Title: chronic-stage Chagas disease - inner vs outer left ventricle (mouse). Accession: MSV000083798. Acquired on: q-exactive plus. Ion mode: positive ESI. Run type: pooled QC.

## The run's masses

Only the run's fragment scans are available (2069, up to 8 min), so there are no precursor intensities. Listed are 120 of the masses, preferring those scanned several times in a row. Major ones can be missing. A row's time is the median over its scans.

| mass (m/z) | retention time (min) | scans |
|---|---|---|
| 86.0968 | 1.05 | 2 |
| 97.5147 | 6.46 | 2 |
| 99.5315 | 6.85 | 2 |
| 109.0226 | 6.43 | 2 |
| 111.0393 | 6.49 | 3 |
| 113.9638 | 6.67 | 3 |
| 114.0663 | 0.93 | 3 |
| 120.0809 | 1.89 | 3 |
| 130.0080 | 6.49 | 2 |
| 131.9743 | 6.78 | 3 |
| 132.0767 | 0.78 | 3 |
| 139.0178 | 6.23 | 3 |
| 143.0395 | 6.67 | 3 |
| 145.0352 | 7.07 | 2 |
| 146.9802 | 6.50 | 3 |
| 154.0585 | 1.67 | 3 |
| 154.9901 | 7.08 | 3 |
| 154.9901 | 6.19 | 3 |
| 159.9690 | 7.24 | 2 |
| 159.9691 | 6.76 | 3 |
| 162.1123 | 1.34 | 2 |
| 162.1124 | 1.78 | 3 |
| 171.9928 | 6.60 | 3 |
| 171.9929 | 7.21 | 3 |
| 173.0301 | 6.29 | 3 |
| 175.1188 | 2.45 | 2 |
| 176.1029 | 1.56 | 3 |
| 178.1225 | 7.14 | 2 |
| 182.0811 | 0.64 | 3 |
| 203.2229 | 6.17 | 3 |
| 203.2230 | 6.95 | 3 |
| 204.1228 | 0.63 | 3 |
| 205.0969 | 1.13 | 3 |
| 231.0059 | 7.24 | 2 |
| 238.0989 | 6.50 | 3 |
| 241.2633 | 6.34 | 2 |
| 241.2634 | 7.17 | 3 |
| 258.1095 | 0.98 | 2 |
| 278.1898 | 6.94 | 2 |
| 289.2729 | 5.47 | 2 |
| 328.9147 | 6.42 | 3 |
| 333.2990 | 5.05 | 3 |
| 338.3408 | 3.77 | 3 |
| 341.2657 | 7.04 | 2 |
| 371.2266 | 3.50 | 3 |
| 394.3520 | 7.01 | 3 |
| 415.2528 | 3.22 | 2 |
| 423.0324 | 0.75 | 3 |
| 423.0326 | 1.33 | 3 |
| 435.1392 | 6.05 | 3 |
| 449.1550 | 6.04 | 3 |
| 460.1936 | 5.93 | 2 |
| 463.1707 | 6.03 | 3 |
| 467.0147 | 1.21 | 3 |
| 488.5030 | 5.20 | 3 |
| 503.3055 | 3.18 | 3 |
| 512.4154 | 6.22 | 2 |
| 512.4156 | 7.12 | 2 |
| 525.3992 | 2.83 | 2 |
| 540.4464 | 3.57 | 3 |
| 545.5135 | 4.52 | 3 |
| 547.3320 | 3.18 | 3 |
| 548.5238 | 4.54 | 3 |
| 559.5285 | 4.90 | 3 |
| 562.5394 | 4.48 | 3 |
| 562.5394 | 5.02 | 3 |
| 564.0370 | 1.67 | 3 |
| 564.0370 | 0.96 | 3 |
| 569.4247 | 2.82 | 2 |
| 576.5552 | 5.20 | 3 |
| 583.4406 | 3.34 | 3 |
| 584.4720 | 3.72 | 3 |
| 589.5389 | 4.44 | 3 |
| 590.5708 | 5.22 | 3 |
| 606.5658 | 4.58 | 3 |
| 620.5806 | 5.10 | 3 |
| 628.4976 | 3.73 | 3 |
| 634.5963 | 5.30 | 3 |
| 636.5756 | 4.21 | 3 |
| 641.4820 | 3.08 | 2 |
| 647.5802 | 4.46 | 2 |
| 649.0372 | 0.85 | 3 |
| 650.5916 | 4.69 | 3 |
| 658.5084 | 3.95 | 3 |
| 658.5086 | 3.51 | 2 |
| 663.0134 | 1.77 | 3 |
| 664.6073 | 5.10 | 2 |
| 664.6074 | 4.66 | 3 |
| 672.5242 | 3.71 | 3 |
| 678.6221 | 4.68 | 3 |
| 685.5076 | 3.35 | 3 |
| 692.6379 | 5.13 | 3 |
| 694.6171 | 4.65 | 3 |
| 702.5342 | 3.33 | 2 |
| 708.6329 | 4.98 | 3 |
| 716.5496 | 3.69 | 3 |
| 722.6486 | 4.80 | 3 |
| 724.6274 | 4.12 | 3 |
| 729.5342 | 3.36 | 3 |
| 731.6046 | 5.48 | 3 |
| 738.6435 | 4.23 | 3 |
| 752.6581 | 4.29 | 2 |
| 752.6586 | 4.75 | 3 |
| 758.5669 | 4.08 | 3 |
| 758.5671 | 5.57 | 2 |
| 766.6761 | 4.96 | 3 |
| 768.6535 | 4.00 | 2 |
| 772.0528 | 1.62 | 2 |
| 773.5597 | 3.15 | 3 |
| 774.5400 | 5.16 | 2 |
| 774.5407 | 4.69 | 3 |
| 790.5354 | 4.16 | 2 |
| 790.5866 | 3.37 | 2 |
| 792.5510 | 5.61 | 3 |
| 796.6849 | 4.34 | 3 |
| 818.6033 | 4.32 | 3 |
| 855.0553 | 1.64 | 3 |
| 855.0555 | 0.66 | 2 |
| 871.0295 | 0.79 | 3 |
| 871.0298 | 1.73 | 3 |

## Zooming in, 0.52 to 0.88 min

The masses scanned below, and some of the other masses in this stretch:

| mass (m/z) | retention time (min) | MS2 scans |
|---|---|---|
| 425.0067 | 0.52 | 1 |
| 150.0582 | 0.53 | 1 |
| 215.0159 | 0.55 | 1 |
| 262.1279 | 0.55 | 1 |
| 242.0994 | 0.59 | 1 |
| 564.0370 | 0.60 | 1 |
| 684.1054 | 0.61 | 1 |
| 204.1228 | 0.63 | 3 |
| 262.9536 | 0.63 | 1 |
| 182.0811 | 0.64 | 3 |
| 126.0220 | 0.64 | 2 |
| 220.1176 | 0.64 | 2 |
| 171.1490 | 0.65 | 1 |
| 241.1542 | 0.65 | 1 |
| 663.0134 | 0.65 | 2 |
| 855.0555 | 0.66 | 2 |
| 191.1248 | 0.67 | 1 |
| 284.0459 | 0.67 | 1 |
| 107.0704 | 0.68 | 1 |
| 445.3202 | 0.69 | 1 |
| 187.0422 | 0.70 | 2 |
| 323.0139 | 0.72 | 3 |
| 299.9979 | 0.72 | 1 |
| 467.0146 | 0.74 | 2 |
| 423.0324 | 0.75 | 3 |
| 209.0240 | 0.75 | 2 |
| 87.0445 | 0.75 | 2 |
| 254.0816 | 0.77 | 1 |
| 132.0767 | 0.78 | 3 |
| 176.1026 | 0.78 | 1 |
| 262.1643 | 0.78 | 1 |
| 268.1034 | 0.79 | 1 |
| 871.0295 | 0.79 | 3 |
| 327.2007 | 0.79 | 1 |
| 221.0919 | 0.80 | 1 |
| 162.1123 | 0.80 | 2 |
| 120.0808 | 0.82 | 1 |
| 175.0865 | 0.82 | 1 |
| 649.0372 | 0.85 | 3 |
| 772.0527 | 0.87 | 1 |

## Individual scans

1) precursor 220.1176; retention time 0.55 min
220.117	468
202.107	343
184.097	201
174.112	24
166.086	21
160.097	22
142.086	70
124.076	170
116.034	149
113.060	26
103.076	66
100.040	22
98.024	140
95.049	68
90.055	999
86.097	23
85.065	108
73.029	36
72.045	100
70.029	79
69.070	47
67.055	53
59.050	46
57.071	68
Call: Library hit: pantothenic acid; C9H17NO5; [M+H]+; CC(C)(CO)C(O)C(=O)NCCC(=O)O.
Fragment ions: 57.071: C4H9+; 59.050: C3H7O+; 67.055: C5H7+; 69.070: C5H9+; 70.029: C3H4NO+; 72.045: C3H6NO+; 73.029: C3H5O2+; 85.065: C5H9O+; 86.097: C5H12N+; 90.055: C3H8NO2+; 95.049: C6H7O+; 98.024: C4H4NO2+; 100.040: C4H6NO2+; 103.076: C5H11O2+; 113.060: C6H9O2+; 116.034: C4H6NO3+; 124.076: C7H10NO+; 142.086: C7H12NO2+ loss of C2H6O3; 160.097: C7H14NO3+ loss of C2H4O2; 166.086: C9H12NO2+ loss of 3 H2O; 174.112: C8H16NO3+ loss of CH2O2; 184.097: C9H14NO3+ loss of 2 H2O; 202.107: C9H16NO4+ loss of H2O; 220.117: C9H18NO5+ precursor

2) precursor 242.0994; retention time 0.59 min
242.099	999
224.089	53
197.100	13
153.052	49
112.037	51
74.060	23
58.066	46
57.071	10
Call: Appears at about the same time as scan 1, and together they fit one molecule, C9H17NO5, as [M+H]+ there and [M+Na]+ here. [M+Na]+ of C9H17NO5, probably pantothenic acid, CC(C)(CO)C(O)C(=O)NCCC(=O)O. (p = 0.81).
Fragment ions: 57.071: C4H9+; 58.066: C3H8N+; 74.060: C3H8NO+; 112.037: C3H7NNaO2+; 153.052: C6H10NaO3+ loss of C3H7NO2; 224.089: C9H15NNaO4+ loss of H2O; 242.099: C9H17NNaO5+ precursor
Candidates for C9H17NO5 [M+Na]+, with the chance of each: pantothenic acid, CC(C)(CO)C(O)C(=O)NCCC(=O)O 0.81; something else 0.19

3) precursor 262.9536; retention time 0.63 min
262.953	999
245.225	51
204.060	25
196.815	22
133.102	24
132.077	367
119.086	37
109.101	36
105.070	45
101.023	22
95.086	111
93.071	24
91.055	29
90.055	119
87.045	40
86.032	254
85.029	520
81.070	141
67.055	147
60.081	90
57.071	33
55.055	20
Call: Small ions: 60.081 C3H10N+, 57.071 C4H9+. Formula: undetermined. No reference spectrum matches.

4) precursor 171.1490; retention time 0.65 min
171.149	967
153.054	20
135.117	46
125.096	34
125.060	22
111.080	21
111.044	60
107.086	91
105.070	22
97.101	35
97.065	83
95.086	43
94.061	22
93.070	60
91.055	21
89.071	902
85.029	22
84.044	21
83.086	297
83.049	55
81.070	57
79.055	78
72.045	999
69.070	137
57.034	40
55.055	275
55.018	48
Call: Likely formula C9H18N2O ([M+H]+, ion C9H19N2O+). (p = 0.89).
Fragment ions: 55.018: C3H3O+; 55.055: C4H7+; 57.034: C3H5O+; 69.070: C5H9+; 72.045: C3H6NO+ loss of C6H13N; 79.055: C6H7+; 81.070: C6H9+ loss of C3H10N2O; 83.049: C5H7O+ loss of C4H12N2; 83.086: C6H11+ loss of C3H8N2O; 89.071: C3H9N2O+ loss of C6H10; 93.070: C7H9+; 95.086: C7H11+ loss of C2H8N2O; 97.065: C6H9O+ loss of C3H10N2; 107.086: C8H11+; 171.149: C9H19N2O+ precursor
Candidates for C9H18N2O [M+H]+, with the chance of each: 3-Cyclohexyl-1,1-dimethylurea, CN(C)C(=O)NC1CCCCC1 0.48; something else 0.52

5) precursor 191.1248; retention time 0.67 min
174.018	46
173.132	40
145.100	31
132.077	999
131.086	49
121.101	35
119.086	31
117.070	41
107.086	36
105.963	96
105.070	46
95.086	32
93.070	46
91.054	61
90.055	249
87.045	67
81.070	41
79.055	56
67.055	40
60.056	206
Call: Formula: undetermined. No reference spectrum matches.

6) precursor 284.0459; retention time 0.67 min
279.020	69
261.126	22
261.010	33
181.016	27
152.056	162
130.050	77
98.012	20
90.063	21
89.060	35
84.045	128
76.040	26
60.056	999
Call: Small ions: 84.045 C4H6NO+. Formula: undetermined. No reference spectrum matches.

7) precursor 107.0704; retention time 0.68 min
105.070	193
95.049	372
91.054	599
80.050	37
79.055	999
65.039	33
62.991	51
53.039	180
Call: Best ion formula, uncertain: C4H11O3+. The call may need more than this one scan. Much of the strong signal is not assigned to this ion.

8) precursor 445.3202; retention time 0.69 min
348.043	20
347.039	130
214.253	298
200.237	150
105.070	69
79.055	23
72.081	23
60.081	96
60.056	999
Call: Ranked ion formulas (unconfirmed): C30H41N2O+ 0.89; C22H45N4O3S+ 0.09. If right, neutral C30H40N2O, [M+H]+. Under C30H41N2O+: peaks explained: 214.253 C14H32N+, 200.237 C13H30N+, 105.070 C8H9+, 60.081 C3H10N+. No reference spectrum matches.

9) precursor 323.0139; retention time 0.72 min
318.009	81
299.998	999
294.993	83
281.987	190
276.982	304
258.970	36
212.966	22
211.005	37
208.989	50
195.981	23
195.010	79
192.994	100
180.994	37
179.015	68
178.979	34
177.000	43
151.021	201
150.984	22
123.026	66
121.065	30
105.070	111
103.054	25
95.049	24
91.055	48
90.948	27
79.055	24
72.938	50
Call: Probably not a sample metabolite as such: iron adduct ion, FeC12H15N2O3S+. (p = 0.56)

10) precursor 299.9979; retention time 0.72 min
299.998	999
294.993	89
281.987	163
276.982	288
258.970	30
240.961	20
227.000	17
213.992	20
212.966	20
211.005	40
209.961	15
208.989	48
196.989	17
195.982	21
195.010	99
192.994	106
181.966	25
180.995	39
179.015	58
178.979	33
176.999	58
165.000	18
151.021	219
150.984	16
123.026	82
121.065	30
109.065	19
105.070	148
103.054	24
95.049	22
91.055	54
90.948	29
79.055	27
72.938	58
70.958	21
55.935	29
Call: Probably not a sample metabolite as such: iron adduct ion, FeC10H14NO4S+. (p = 0.89)

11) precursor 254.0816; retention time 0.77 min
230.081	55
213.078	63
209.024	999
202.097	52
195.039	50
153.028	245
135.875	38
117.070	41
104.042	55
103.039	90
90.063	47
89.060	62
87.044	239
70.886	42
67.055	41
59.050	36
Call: Mass differences fit C2H7N to 209.024. Ranked ion formulas (unconfirmed): C15H12NO3+ 0.59. If right, neutral C15H11NO3, [M+H]+. Under C15H12NO3+: assigned ions: 117.070 C9H9+, 67.055 C5H7+. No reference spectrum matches.

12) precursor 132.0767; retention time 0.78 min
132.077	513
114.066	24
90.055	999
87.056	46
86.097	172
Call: [M+H]+ of C4H9N3O2, probably Creatine, CN(CC(=O)O)C(=N)N. (p = 0.89).
Fragment ions: 87.056: C3H7N2O+ loss of CH3NO; 90.055: C3H8NO2+ loss of CH2N2; 132.077: C4H10N3O2+ precursor
Candidates for C4H9N3O2 [M+H]+, with the chance of each: Creatine, CN(CC(=O)O)C(=N)N 0.89; something else 0.11

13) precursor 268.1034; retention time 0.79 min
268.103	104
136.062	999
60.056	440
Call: Likely formula C10H13N5O4 ([M+H]+, ion C10H14N5O4+). (p = 0.71).
Fragment ions: 136.062: C5H6N5+; 268.103: C10H14N5O4+ precursor
Candidates for C10H13N5O4 [M+H]+, with the chance of each: 2-(6-aminopurin-9-yl)-5-methoxyoxolane-3,4-diol, COC1OC(n2cnc3c(N)ncnc32)C(O)C1O 0.12; Adenosine, Nc1ncnc2c1ncn2C1OC(CO)C(O)C1O 0.07; 2-(hydroxymethyl)-5-(2-imino-1H-purin-9-yl)oxolane-3,4-diol, N=c1nc2c(c[nH]1)ncn2C1OC(CO)C(O)C1O 0.06; something else 0.75

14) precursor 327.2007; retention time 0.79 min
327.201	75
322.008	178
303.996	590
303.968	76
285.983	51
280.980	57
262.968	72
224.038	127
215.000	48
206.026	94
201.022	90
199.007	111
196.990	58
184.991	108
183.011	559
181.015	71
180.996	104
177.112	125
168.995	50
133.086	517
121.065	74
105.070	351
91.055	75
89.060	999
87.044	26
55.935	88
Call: Best ion formula, uncertain: C14H31O8+. Possibly formed in the source. (p = 0.76).
Fragment ions: 89.060: C4H9O2+; 91.055: C7H7+; 105.070: C8H9+; 121.065: C8H9O+; 327.201: C14H31O8+ precursor

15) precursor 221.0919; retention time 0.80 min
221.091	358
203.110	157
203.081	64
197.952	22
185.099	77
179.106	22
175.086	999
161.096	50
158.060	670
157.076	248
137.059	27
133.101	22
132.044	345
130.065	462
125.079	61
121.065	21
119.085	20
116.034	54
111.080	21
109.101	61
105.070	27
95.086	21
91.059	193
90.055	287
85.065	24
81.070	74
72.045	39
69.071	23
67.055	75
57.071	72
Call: Tentatively Oxindolylalanine, NC(CC1C(=O)Nc2ccccc21)C(=O)O (C11H12N2O3, [M+H]+). (p = 0.60).
Fragment ions: 57.071: C4H9+; 67.055: C5H7+; 81.070: C6H9+; 90.055: C3H8NO2+; 109.101: C8H13+; 116.034: C4H6NO3+; 130.065: C9H8N+ loss of C2H5NO3; 132.044: C8H6NO+ loss of C3H7NO2; 157.076: C10H9N2+ loss of CH2O2 + H2O; 158.060: C10H8NO+ loss of CH5NO2; 175.086: C10H11N2O+ loss of CH2O2; 203.081: C11H11N2O2+ loss of H2O; 221.091: C11H13N2O3+ precursor
Candidates for C11H12N2O3 [M+H]+, with the chance of each: Oxindolylalanine, NC(CC1C(=O)Nc2ccccc21)C(=O)O 0.60; O=C(O)C1CC2c3ccccc3NOC2N1 0.04; 2-(3-amino-2-oxo-3,4-dihydro-1H-quinolin-4-yl)acetic acid, NC1C(=O)Nc2ccccc2C1CC(=O)O 0.04; O=C(O)C1CC2(O)c3ccccc3NC2N1 0.03; something else 0.29

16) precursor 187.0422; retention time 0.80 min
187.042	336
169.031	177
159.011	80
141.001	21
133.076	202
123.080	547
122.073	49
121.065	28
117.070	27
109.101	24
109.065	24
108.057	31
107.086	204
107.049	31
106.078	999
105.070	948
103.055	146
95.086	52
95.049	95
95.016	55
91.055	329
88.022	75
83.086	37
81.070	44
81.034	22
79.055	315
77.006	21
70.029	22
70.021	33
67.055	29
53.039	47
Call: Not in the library, but it fragments like p-Toluenesulfonic acid (Cc1ccc(S(=O)(=O)O)cc1) offset by +14.0157 = +CH2. Likely C8H10O3S, observed as [M+H]+. The link is tentative.
Fragment ions: 67.055: C5H7+; 79.055: C6H7+; 81.070: C6H9+; 91.055: C7H7+ loss of CH4O3S; 95.049: C6H7O+ loss of C2H4O2S; 95.086: C7H11+ loss of CO3S; 105.070: C8H9+ loss of H2O3S; 106.078: C8H10+•; 107.086: C8H11+ loss of SO3; 109.065: C7H9O+ loss of CH2O2S; 123.080: C8H11O+ loss of O2S; 141.001: C6H5O2S+ loss of C2H6O; 159.011: C6H7O3S+ loss of C2H4; 169.031: C8H9O2S+ loss of H2O; 187.042: C8H11O3S+ precursor

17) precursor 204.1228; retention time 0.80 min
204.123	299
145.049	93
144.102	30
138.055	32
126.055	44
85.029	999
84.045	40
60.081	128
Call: Ion formula C9H18NO4+; adduct and structure open. (p = 1.00).
Fragment ions: 60.081: C3H10N+; 85.029: C4H5O2+; 126.055: C6H8NO2+; 145.049: C6H9O4+ loss of C3H9N; 204.123: C9H18NO4+ precursor

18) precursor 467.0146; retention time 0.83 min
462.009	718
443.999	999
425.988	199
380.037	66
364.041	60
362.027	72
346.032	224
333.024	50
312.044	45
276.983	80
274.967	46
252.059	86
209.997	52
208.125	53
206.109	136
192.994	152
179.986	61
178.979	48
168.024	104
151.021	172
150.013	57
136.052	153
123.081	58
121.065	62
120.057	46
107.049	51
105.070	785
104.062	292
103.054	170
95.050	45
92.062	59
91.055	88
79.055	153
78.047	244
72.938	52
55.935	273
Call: Probably not a sample metabolite as such: iron adduct ion, FeC17H17NO11+. (p = 0.57)

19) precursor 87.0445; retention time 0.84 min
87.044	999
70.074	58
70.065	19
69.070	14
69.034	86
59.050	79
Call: Mass differences fit H2O to 69.034, CO to 59.050. Small ions: 69.034 C4H5O+, 59.050 C3H7O+. Formula: undetermined. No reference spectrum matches.

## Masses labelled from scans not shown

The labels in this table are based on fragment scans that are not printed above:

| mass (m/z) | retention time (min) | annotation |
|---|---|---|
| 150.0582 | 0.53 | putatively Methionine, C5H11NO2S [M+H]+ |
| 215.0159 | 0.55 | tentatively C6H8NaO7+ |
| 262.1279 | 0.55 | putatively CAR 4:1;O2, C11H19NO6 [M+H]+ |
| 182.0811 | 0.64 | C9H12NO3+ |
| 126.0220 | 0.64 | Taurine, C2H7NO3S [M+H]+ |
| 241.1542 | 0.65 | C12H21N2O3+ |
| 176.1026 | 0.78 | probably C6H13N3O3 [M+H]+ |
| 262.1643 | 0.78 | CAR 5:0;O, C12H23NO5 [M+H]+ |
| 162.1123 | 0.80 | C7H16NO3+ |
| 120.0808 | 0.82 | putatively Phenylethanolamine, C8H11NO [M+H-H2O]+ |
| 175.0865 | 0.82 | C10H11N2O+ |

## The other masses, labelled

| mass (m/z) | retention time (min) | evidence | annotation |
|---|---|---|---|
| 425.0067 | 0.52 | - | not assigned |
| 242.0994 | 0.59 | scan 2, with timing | probably [M+Na]+ of the molecule that gives 220.1176 (putatively pantothenic acid) |
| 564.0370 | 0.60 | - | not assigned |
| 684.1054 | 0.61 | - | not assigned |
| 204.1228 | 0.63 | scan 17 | C9H18NO4+ |
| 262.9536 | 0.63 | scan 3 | not assigned |
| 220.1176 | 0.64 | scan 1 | putatively pantothenic acid, C9H17NO5 [M+H]+ |
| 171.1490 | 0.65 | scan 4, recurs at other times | probably C9H18N2O [M+H]+ (perhaps background, or a peak's tail) |
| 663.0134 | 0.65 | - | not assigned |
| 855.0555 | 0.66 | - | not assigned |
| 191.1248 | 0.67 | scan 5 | not assigned |
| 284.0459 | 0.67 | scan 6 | not assigned |
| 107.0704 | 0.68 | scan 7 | tentatively C4H11O3+ (the spectrum may be mixed) |
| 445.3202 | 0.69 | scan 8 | not assigned |
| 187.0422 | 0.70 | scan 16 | probably C8H10O3S [M+H]+ |
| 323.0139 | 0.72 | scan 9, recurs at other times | probably an iron adduct ion (perhaps background, or a peak's tail) |
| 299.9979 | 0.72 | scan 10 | probably an iron adduct ion |
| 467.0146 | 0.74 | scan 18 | probably an iron adduct ion |
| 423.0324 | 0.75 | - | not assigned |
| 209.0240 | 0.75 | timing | probably [M+Na]+ of the molecule that gives 187.0422 (C8H10O3S) |
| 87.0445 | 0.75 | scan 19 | not assigned |
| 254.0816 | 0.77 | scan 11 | not assigned |
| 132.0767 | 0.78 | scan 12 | likely Creatine, C4H9N3O2 [M+H]+ |
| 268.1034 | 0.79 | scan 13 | probably C10H13N5O4 [M+H]+ |
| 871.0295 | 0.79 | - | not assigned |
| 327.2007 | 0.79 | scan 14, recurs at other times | tentatively C14H31O8+ (perhaps background, or a peak's tail) |
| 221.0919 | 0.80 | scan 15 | tentatively Oxindolylalanine, C11H12N2O3 [M+H]+ |
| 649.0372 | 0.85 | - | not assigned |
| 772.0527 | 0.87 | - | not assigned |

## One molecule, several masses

- At 0.64 min, 2 masses probably come from one molecule, putatively pantothenic acid (C9H17NO5): 220.1176 [M+H]+ and 242.0994 [M+Na]+.
- At 0.70 min, 2 masses probably come from one molecule, C8H10O3S: 187.0422 [M+H]+ and 209.0240 [M+Na]+.